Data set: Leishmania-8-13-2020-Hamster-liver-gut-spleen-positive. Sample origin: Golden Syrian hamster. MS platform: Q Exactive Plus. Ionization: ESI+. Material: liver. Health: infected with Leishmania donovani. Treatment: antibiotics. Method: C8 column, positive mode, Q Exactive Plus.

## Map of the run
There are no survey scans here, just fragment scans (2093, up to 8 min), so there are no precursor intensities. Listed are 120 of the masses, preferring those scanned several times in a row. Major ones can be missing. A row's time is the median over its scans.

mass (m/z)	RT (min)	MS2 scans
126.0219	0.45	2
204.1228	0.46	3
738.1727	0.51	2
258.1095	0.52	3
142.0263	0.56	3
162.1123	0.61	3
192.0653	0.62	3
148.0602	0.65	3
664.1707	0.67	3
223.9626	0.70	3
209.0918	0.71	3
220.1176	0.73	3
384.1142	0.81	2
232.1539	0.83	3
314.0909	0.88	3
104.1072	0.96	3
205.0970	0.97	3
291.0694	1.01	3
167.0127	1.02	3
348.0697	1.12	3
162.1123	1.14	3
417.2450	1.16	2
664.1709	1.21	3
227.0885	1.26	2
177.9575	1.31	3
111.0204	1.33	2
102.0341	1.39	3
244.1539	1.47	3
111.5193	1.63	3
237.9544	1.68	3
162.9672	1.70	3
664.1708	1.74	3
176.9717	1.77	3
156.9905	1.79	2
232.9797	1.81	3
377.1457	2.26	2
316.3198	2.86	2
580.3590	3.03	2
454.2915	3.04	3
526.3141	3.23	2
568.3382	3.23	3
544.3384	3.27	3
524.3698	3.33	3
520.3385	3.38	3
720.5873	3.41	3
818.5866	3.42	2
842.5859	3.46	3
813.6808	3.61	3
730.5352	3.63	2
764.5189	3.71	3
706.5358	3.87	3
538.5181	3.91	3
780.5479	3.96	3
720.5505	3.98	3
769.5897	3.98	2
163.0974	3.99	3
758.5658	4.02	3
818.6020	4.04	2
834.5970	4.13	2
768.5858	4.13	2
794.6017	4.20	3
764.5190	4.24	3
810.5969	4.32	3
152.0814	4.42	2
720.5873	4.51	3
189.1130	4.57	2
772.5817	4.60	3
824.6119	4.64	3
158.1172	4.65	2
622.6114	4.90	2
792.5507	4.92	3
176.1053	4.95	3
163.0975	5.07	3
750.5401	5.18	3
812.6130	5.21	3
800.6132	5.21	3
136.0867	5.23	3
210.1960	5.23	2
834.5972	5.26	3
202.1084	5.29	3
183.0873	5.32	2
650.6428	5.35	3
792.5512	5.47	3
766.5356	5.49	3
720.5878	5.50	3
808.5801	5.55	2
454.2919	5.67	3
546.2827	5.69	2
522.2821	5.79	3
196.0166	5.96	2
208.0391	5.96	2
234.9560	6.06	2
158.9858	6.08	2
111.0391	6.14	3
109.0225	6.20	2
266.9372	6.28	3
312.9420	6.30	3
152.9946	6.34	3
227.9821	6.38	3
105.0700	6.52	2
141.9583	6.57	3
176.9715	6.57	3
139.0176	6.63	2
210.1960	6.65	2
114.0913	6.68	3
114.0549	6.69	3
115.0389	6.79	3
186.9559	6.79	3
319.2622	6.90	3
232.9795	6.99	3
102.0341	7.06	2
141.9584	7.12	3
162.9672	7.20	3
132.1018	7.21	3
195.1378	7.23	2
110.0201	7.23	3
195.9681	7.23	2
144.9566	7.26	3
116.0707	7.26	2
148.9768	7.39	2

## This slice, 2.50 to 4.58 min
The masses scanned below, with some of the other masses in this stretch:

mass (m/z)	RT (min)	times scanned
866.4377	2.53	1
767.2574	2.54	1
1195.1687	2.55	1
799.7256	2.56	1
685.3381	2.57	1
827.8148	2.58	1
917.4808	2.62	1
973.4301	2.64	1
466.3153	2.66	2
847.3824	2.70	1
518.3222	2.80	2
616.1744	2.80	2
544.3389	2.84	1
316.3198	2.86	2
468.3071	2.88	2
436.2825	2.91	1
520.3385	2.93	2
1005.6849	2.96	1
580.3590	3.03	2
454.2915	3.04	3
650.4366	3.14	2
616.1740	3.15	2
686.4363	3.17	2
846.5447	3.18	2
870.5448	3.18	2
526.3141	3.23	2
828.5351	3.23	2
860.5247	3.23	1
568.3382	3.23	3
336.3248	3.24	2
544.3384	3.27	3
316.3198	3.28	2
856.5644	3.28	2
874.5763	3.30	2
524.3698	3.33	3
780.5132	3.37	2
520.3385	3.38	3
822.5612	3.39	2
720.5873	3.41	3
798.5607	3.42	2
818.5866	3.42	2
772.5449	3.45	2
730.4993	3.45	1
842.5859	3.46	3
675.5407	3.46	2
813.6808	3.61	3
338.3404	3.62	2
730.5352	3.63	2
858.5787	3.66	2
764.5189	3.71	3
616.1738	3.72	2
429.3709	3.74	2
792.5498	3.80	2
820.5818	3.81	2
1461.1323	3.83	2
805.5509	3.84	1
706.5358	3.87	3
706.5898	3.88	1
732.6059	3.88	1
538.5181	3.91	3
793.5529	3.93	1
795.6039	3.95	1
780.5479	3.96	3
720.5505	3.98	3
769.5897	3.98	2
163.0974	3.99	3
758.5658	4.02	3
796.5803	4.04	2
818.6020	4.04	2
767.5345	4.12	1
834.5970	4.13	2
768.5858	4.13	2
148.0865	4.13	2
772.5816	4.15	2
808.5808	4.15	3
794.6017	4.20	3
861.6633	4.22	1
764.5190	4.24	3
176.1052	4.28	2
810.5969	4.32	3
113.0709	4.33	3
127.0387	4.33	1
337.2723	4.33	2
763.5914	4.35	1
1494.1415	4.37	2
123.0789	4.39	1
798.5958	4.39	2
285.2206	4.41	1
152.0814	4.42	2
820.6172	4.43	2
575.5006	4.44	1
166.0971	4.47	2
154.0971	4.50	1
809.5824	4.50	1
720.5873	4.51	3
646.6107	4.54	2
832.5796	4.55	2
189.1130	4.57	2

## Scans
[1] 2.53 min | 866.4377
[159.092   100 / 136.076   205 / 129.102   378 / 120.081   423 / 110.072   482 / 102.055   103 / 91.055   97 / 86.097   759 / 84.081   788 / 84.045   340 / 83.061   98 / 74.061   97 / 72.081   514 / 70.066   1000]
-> Fragments with one fitting formula: 159.092 C10H11N2+, 120.081 C8H10N+, 110.072 C5H8N3+, 102.055 C4H8NO2+, 91.055 C7H7+, 86.097 C5H12N+, 84.081 C5H10N+, 84.045 C4H6NO+, 83.061 C4H7N2+, 74.061 C3H8NO+, 72.081 C4H10N+, 70.066 C4H8N+.

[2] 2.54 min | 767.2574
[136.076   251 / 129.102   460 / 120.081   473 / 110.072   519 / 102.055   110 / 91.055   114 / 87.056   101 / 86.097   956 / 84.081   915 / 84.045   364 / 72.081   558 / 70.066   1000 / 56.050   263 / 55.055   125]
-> Fragments with one fitting formula: 120.081 C8H10N+, 110.072 C5H8N3+, 102.055 C4H8NO2+, 91.055 C7H7+, 87.056 C3H7N2O+, 86.097 C5H12N+, 84.081 C5H10N+, 84.045 C4H6NO+, 72.081 C4H10N+, 70.066 C4H8N+, 56.050 C3H6N+, 55.055 C4H7+.

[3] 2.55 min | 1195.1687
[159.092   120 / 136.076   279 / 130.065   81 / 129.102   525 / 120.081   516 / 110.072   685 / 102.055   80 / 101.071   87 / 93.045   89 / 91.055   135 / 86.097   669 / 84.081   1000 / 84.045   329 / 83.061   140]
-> Fragments with one fitting formula: 159.092 C10H11N2+, 130.065 C9H8N+, 120.081 C8H10N+, 110.072 C5H8N3+, 102.055 C4H8NO2+, 101.071 C4H9N2O+, 93.045 C5H5N2+, 91.055 C7H7+, 86.097 C5H12N+, 84.081 C5H10N+, 84.045 C4H6NO+, 83.061 C4H7N2+.

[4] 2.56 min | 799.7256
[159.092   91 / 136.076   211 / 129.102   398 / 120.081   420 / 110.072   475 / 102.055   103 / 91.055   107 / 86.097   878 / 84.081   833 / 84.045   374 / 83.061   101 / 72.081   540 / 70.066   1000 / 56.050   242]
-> Fragments with one fitting formula: 159.092 C10H11N2+, 120.081 C8H10N+, 110.072 C5H8N3+, 102.055 C4H8NO2+, 91.055 C7H7+, 86.097 C5H12N+, 84.081 C5H10N+, 84.045 C4H6NO+, 83.061 C4H7N2+, 72.081 C4H10N+, 70.066 C4H8N+, 56.050 C3H6N+.

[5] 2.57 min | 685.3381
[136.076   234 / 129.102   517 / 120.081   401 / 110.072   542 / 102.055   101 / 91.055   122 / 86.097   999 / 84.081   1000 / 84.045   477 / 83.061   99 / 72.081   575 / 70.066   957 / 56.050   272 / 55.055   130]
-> Fragments with one fitting formula: 120.081 C8H10N+, 110.072 C5H8N3+, 102.055 C4H8NO2+, 91.055 C7H7+, 86.097 C5H12N+, 84.081 C5H10N+, 84.045 C4H6NO+, 83.061 C4H7N2+, 72.081 C4H10N+, 70.066 C4H8N+, 56.050 C3H6N+, 55.055 C4H7+.

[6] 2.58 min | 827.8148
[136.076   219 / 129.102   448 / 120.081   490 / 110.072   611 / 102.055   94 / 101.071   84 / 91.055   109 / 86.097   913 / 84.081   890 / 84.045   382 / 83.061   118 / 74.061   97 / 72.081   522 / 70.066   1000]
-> Fragments with one fitting formula: 120.081 C8H10N+, 110.072 C5H8N3+, 102.055 C4H8NO2+, 101.071 C4H9N2O+, 91.055 C7H7+, 86.097 C5H12N+, 84.081 C5H10N+, 84.045 C4H6NO+, 83.061 C4H7N2+, 74.061 C3H8NO+, 72.081 C4H10N+, 70.066 C4H8N+.

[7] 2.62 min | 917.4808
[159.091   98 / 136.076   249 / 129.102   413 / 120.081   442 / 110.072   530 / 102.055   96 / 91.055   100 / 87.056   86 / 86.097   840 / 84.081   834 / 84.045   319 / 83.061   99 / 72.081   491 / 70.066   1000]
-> Fragments with one fitting formula: 159.091 C10H11N2+, 120.081 C8H10N+, 110.072 C5H8N3+, 102.055 C4H8NO2+, 91.055 C7H7+, 87.056 C3H7N2O+, 86.097 C5H12N+, 84.081 C5H10N+, 84.045 C4H6NO+, 83.061 C4H7N2+, 72.081 C4H10N+, 70.066 C4H8N+.

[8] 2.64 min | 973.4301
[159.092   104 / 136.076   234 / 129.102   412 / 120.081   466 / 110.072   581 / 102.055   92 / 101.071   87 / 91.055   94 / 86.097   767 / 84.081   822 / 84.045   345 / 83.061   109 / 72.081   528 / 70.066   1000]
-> Fragments with one fitting formula: 159.092 C10H11N2+, 120.081 C8H10N+, 110.072 C5H8N3+, 102.055 C4H8NO2+, 101.071 C4H9N2O+, 91.055 C7H7+, 86.097 C5H12N+, 84.081 C5H10N+, 84.045 C4H6NO+, 83.061 C4H7N2+, 72.081 C4H10N+, 70.066 C4H8N+.

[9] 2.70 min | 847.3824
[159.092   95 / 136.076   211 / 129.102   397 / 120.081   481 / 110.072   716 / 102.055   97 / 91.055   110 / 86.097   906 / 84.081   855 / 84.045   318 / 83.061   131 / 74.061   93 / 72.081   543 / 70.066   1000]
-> Fragments with one fitting formula: 159.092 C10H11N2+, 120.081 C8H10N+, 110.072 C5H8N3+, 102.055 C4H8NO2+, 91.055 C7H7+, 86.097 C5H12N+, 84.081 C5H10N+, 84.045 C4H6NO+, 83.061 C4H7N2+, 74.061 C3H8NO+, 72.081 C4H10N+, 70.066 C4H8N+.

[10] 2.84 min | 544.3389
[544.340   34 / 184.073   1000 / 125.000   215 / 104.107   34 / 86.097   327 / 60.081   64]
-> Tentative composition C26H52NNaO7P+. Class: Glycerophospholipids. Another ion of the same compound would help confirm this.
Assigned peaks:
60.081 = C3H10N+
86.097 = C5H12N+
544.340 = precursor

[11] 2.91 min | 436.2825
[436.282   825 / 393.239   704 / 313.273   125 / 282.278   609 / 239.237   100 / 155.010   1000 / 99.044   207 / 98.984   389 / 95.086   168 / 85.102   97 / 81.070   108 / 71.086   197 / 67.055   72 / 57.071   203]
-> Probably LPE 16:0, C21H44NO7P, as [M+H-H2O]+.
Assigned peaks:
57.071 = C4H9+
67.055 = C5H7+
71.086 = C5H11+
81.070 = C6H9+
85.102 = C6H13+
95.086 = C7H11+
98.984 = H4O4P+
99.044 = C5H7O2+
155.010 = C3H8O5P+
239.237 = C16H31O+
282.278 = C18H36NO+
313.273 = C19H37O3+
393.239 = C19H38O6P+ loss of C2H5N
436.282 = precursor

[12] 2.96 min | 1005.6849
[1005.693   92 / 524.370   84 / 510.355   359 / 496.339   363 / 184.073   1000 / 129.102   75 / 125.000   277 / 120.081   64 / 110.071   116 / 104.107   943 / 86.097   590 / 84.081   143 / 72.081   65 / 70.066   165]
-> Fragments with one fitting formula: 120.081 C8H10N+, 110.071 C5H8N3+, 104.107 C5H14NO+, 86.097 C5H12N+, 84.081 C5H10N+, 72.081 C4H10N+, 70.066 C4H8N+.

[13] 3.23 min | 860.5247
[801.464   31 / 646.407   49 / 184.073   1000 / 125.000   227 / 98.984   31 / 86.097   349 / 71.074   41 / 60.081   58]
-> Fragments with one fitting formula: 86.097 C5H12N+, 60.081 C3H10N+.

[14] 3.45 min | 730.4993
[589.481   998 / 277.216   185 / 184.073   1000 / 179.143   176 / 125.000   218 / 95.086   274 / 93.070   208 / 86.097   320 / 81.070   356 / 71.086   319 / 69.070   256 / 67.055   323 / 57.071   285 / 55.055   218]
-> Tentative composition C39H73NO9P+. Another ion of the same compound would help confirm this.
Assigned peaks:
55.055 = C4H7+
57.071 = C4H9+
67.055 = C5H7+
69.070 = C5H9+
71.086 = C5H11+
81.070 = C6H9+
86.097 = C5H12N+
93.070 = C7H9+
95.086 = C7H11+
125.000 = C2H6O4P+
179.143 = C12H19O+
184.073 = C5H15NO4P+
277.216 = C18H29O2+

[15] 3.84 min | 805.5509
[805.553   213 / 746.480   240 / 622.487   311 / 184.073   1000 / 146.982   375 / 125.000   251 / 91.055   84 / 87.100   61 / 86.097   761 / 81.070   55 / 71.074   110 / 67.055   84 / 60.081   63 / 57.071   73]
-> Mass differences fit C3H9N to 746.480. Fragments with one fitting formula: 91.055 C7H7+, 86.097 C5H12N+, 81.070 C6H9+, 67.055 C5H7+, 60.081 C3H10N+, 57.071 C4H9+.

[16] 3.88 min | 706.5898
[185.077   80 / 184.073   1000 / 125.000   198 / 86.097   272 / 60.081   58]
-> Fragments with one fitting formula: 86.097 C5H12N+, 60.081 C3H10N+.

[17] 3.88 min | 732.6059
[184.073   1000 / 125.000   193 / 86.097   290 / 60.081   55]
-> Tentative composition C41H84N2O6P+. What was isolated is the M+1 isotope of that ion.

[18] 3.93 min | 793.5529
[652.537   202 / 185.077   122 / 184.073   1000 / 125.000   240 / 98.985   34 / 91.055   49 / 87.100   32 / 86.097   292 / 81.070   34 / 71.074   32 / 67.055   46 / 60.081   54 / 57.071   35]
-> Tentative composition C45H79NO8P+. Class: Glycerophospholipids. What was isolated is the M+1 isotope of that ion.

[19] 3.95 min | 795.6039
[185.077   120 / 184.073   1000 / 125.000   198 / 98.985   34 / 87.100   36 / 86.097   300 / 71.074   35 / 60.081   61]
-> Tentative composition C45H84N2O7P+. Another ion of the same compound would help confirm this.
Assigned peaks:
60.081 = C3H10N+
86.097 = C5H12N+
125.000 = C2H6O4P+
184.073 = C5H15NO4P+

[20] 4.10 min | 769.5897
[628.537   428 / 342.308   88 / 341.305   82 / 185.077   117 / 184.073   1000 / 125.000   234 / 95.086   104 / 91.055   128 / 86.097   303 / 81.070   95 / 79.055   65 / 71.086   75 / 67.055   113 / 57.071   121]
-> Probably PC O-36:4, C44H82NO7P, as [M+H]+. What was isolated is the M+1 isotope of that ion.

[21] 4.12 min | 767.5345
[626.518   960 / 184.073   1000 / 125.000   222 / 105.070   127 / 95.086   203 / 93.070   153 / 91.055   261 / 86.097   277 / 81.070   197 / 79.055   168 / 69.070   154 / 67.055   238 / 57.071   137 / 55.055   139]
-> Mass differences fit C2H8NO4P to 626.518. Fragments with one fitting formula: 105.070 C8H9+, 95.086 C7H11+, 93.070 C7H9+, 91.055 C7H7+, 86.097 C5H12N+, 81.070 C6H9+, 79.055 C6H7+, 69.070 C5H9+, 67.055 C5H7+, 57.071 C4H9+, 55.055 C4H7+.

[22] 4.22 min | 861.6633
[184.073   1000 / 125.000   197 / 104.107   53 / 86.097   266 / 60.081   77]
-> Fragments with one fitting formula: 104.107 C5H14NO+, 86.097 C5H12N+, 60.081 C3H10N+.

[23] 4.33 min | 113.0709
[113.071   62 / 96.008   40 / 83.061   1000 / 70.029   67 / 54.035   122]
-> Ion C5H9N2O+, likely [M+H]+ of C5H8N2O; structure open.
Assigned peaks:
54.035 = C3H4N+ loss of C2H5NO
70.029 = C3H4NO+ loss of C2H5N
83.061 = C4H7N2+ loss of CH2O
113.071 = precursor

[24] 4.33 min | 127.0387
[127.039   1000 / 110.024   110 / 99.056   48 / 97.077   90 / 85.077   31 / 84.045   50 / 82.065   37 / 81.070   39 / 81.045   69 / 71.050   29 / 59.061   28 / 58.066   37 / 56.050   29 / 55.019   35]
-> Composition C6H7O3+; not identified further.

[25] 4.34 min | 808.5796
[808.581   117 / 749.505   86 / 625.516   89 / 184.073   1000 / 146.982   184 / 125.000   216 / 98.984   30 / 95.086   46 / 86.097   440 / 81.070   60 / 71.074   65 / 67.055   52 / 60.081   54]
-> Tentative composition C44H84NNaO8P+. Class: Glycerophospholipids.
Assigned peaks:
60.081 = C3H10N+
67.055 = C5H7+
81.070 = C6H9+
86.097 = C5H12N+
95.086 = C7H11+
146.982 = C2H5NaO4P+
808.581 = precursor

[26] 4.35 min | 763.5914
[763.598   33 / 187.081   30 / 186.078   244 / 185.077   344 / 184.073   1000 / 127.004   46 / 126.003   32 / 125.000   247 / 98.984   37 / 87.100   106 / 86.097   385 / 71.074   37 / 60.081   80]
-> Tentative composition C41H84N2O8P+.
Assigned peaks:
60.081 = C3H10N+
86.097 = C5H12N+
125.000 = C2H6O4P+
184.073 = C5H15NO4P+
763.598 = precursor

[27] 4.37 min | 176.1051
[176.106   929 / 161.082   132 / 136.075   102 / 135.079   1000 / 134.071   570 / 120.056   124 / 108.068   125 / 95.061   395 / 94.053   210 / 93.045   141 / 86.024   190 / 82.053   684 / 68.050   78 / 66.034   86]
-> Fragments with one fitting formula: 134.071 C7H8N3+, 120.056 C6H6N3+, 86.024 C3H4NO2+, 68.050 C4H6N+, 66.034 C4H4N+.

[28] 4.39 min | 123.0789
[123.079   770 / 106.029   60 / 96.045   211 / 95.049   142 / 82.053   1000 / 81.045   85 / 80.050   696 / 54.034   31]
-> Fragments with one fitting formula: 95.049 C6H7O+, 81.045 C4H5N2+, 80.050 C5H6N+.

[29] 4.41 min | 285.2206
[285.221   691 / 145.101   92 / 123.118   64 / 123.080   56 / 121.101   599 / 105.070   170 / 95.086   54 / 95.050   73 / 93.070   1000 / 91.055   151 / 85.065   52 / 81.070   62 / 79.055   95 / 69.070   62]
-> Composition C20H29O+; not identified further. Class: Prenol lipids.
Assigned peaks:
69.070 = C5H9+
79.055 = C6H7+
81.070 = C6H9+
85.065 = C5H9O+
91.055 = C7H7+
93.070 = C7H9+
95.050 = C6H7O+
95.086 = C7H11+
105.070 = C8H9+
121.101 = C9H13+
123.080 = C8H11O+
123.118 = C9H15+
145.101 = C11H13+
285.221 = precursor

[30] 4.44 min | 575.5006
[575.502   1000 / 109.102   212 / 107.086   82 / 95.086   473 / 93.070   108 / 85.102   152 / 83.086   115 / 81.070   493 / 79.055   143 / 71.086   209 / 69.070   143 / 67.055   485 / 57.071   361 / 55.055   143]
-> Composition C37H67O4+; not identified further. Class: Glycerolipids.
Assigned peaks:
55.055 = C4H7+
57.071 = C4H9+
67.055 = C5H7+
69.070 = C5H9+
71.086 = C5H11+
79.055 = C6H7+
81.070 = C6H9+
83.086 = C6H11+
85.102 = C6H13+
93.070 = C7H9+
95.086 = C7H11+
107.086 = C8H11+
109.102 = C8H13+
575.502 = precursor

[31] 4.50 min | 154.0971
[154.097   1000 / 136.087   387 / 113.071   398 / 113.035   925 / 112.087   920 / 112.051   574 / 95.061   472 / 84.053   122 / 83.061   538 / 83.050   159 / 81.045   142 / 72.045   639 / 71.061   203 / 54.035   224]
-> Composition C7H12N3O+; not identified further. This scan alone may not settle the call.
Assigned peaks:
54.035 = C3H4N+
71.061 = C3H7N2+ loss of C4H5NO
72.045 = C3H6NO+ loss of C4H6N2
81.045 = C4H5N2+ loss of C3H7NO
83.050 = C5H7O+ loss of C2H5N3
83.061 = C4H7N2+ loss of C3H5NO
95.061 = C5H7N2+ loss of C2H5NO
112.051 = C4H6N3O+ loss of C3H6
112.087 = C5H10N3+ loss of C2H2O
113.071 = C5H9N2O+ loss of C2H3N
136.087 = C7H10N3+ loss of H2O
154.097 = precursor

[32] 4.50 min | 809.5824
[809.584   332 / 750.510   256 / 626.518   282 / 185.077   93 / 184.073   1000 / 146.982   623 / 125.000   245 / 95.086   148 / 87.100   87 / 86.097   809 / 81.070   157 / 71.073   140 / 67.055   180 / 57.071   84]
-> Fragments with one fitting formula: 95.086 C7H11+, 86.097 C5H12N+, 81.070 C6H9+, 67.055 C5H7+, 57.071 C4H9+.

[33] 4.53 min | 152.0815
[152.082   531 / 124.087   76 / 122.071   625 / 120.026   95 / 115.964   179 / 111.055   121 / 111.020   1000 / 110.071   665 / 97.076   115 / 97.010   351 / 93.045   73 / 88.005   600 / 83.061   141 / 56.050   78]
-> Tentative composition C7H10N3O+. This spectrum alone may not be enough to confirm it.

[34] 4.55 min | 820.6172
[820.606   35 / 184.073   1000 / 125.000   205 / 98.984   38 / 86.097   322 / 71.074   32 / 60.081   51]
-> Lipid: PC O-40:6 (C48H86NO7P, [M+H]+).
Assigned peaks:
60.081 = C3H10N+
86.097 = C5H12N+
125.000 = C2H6O4P+
184.073 = C5H15NO4P+

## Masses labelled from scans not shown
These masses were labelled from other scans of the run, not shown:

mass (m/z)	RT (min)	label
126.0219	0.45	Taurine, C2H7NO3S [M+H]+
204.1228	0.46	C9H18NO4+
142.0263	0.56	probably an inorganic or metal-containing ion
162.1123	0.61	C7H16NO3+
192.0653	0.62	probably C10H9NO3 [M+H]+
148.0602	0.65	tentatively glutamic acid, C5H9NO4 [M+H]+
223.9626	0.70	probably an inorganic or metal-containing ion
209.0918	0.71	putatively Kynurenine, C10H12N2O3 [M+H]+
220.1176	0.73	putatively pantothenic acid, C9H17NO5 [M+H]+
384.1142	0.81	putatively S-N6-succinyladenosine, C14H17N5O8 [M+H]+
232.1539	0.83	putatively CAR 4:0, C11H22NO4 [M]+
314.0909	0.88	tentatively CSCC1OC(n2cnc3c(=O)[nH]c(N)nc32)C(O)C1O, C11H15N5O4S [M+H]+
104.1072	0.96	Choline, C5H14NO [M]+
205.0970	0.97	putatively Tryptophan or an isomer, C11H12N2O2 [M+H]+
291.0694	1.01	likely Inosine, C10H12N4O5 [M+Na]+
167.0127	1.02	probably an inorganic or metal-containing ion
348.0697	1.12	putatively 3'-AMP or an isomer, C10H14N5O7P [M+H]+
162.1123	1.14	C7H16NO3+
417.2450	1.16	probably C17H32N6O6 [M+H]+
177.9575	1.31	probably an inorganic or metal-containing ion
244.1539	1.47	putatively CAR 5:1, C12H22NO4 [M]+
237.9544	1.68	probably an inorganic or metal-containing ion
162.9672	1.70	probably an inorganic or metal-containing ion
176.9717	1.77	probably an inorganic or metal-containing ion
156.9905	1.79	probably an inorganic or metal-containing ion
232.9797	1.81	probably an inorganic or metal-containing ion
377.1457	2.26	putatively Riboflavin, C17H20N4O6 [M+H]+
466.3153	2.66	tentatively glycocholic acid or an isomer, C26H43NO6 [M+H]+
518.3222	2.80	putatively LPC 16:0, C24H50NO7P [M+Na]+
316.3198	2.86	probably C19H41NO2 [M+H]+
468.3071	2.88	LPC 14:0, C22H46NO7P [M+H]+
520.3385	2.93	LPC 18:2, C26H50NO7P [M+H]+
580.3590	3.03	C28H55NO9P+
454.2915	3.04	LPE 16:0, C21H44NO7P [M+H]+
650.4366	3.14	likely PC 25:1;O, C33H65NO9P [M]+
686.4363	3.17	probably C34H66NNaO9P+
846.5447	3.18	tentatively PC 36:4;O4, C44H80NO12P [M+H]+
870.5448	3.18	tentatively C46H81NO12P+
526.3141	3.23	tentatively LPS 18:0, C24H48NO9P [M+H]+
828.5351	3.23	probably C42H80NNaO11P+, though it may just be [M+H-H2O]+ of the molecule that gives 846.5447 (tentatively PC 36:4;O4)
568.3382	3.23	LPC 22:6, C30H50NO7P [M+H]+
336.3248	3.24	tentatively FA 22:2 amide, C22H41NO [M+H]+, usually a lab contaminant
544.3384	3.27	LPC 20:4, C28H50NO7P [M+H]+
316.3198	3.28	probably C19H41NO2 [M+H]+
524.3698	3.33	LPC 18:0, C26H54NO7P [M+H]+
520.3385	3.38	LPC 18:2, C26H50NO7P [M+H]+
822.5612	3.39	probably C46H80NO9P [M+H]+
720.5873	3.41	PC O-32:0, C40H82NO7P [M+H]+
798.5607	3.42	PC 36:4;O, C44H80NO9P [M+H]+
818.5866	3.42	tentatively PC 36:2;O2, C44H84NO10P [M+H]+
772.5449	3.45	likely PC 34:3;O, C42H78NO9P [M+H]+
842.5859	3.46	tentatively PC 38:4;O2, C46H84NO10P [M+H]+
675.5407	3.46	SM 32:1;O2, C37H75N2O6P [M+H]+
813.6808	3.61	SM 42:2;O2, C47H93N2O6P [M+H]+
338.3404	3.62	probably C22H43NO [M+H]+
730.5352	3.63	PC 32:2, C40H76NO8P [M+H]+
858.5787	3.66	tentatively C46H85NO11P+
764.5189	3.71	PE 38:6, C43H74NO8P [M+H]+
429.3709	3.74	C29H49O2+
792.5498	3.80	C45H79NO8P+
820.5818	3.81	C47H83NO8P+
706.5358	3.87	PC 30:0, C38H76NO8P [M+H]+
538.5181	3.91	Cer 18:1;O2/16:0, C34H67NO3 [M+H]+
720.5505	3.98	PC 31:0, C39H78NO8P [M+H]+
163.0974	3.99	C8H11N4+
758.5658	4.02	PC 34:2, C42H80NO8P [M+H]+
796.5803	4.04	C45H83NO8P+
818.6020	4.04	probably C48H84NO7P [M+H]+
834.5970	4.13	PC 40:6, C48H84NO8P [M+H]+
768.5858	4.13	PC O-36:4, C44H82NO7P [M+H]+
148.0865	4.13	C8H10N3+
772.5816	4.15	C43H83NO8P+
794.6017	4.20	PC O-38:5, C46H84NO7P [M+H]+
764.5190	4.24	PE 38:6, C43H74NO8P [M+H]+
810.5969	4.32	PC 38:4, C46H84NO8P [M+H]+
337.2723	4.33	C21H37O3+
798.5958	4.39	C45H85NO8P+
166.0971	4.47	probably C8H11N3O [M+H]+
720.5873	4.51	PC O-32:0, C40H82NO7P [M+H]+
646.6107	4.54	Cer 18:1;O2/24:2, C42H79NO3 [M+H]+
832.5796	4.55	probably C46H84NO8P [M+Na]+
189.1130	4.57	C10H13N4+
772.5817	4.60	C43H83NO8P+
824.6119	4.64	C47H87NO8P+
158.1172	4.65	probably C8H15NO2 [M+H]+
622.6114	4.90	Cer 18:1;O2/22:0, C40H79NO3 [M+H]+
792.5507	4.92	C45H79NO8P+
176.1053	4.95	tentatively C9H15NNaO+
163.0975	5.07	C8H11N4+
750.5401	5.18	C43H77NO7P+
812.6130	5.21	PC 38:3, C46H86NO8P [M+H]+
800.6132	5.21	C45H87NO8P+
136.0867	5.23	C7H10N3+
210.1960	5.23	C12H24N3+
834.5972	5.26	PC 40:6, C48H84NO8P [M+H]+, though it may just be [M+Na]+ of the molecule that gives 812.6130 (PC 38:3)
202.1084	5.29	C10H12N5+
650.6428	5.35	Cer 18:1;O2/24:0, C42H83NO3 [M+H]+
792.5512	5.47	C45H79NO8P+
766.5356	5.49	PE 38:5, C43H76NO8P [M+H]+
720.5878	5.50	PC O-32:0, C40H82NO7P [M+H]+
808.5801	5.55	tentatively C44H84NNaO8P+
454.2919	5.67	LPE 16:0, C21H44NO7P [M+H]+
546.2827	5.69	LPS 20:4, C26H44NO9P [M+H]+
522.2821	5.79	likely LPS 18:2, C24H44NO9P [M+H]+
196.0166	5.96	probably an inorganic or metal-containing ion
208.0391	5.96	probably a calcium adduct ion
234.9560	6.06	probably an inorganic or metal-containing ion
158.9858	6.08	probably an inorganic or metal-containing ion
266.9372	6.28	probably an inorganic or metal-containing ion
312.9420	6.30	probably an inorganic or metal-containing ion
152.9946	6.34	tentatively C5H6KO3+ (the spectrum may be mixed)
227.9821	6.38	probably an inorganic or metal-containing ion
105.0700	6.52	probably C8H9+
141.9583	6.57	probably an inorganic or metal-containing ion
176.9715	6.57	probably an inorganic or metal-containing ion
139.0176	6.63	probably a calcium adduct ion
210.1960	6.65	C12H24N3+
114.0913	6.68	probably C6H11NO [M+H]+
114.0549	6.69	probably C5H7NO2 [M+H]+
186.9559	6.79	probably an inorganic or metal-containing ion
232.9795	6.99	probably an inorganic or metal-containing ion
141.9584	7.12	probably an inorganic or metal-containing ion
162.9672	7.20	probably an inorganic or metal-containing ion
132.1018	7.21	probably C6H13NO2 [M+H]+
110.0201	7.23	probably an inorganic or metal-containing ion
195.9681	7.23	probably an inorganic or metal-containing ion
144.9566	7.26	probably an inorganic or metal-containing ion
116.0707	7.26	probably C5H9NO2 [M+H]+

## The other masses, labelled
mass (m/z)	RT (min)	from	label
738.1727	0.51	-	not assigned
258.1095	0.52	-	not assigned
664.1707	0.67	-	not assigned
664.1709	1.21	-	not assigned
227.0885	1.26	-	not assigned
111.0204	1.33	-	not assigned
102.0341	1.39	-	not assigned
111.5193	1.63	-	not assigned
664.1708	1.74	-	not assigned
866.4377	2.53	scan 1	not assigned
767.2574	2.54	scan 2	not assigned
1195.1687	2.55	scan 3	not assigned
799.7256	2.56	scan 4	not assigned
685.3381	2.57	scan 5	not assigned
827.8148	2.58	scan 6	not assigned
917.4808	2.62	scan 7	not assigned
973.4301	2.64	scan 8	not assigned
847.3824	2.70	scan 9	not assigned
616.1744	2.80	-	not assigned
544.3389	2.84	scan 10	tentatively C26H52NNaO7P+
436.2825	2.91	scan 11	likely LPE 16:0, C21H44NO7P [M+H-H2O]+
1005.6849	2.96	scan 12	not assigned
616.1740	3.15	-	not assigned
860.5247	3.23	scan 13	not assigned
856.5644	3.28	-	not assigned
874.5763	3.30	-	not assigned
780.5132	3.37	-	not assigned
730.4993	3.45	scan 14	tentatively C39H73NO9P+
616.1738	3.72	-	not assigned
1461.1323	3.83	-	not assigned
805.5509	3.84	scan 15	not assigned
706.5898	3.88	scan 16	not assigned
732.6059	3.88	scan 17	perhaps an isotope peak of C41H84N2O6P+
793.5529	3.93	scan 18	perhaps an isotope peak of C45H79NO8P+
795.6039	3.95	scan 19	tentatively C45H84N2O7P+
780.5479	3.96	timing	probably [M+Na]+ of the molecule that gives 758.5658 (PC 34:2)
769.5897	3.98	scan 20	perhaps an isotope peak of C44H83NO7P+
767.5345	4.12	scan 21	not assigned
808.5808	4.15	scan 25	tentatively C44H84NNaO8P+
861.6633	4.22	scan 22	not assigned
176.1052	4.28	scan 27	not assigned
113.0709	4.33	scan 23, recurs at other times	probably C5H8N2O [M+H]+ (perhaps background, or a peak's tail)
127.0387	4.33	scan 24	probably C6H7O3+
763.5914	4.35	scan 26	tentatively C41H84N2O8P+
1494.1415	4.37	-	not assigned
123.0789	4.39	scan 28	not assigned
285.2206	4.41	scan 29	C20H29O+
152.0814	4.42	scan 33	tentatively C7H10N3O+
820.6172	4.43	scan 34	PC O-40:6, C48H86NO7P [M+H]+
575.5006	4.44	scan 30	C37H67O4+
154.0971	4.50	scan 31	probably C7H12N3O+
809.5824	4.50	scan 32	not assigned
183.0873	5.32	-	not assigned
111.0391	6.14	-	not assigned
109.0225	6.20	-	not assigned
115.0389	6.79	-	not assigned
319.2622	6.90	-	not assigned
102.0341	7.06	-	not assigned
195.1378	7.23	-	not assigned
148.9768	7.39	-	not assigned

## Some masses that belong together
- At 4.02 min, 2 masses probably come from one molecule, PC 34:2 (C42H80NO8P): 758.5658 [M+H]+ and 780.5479 [M+Na]+.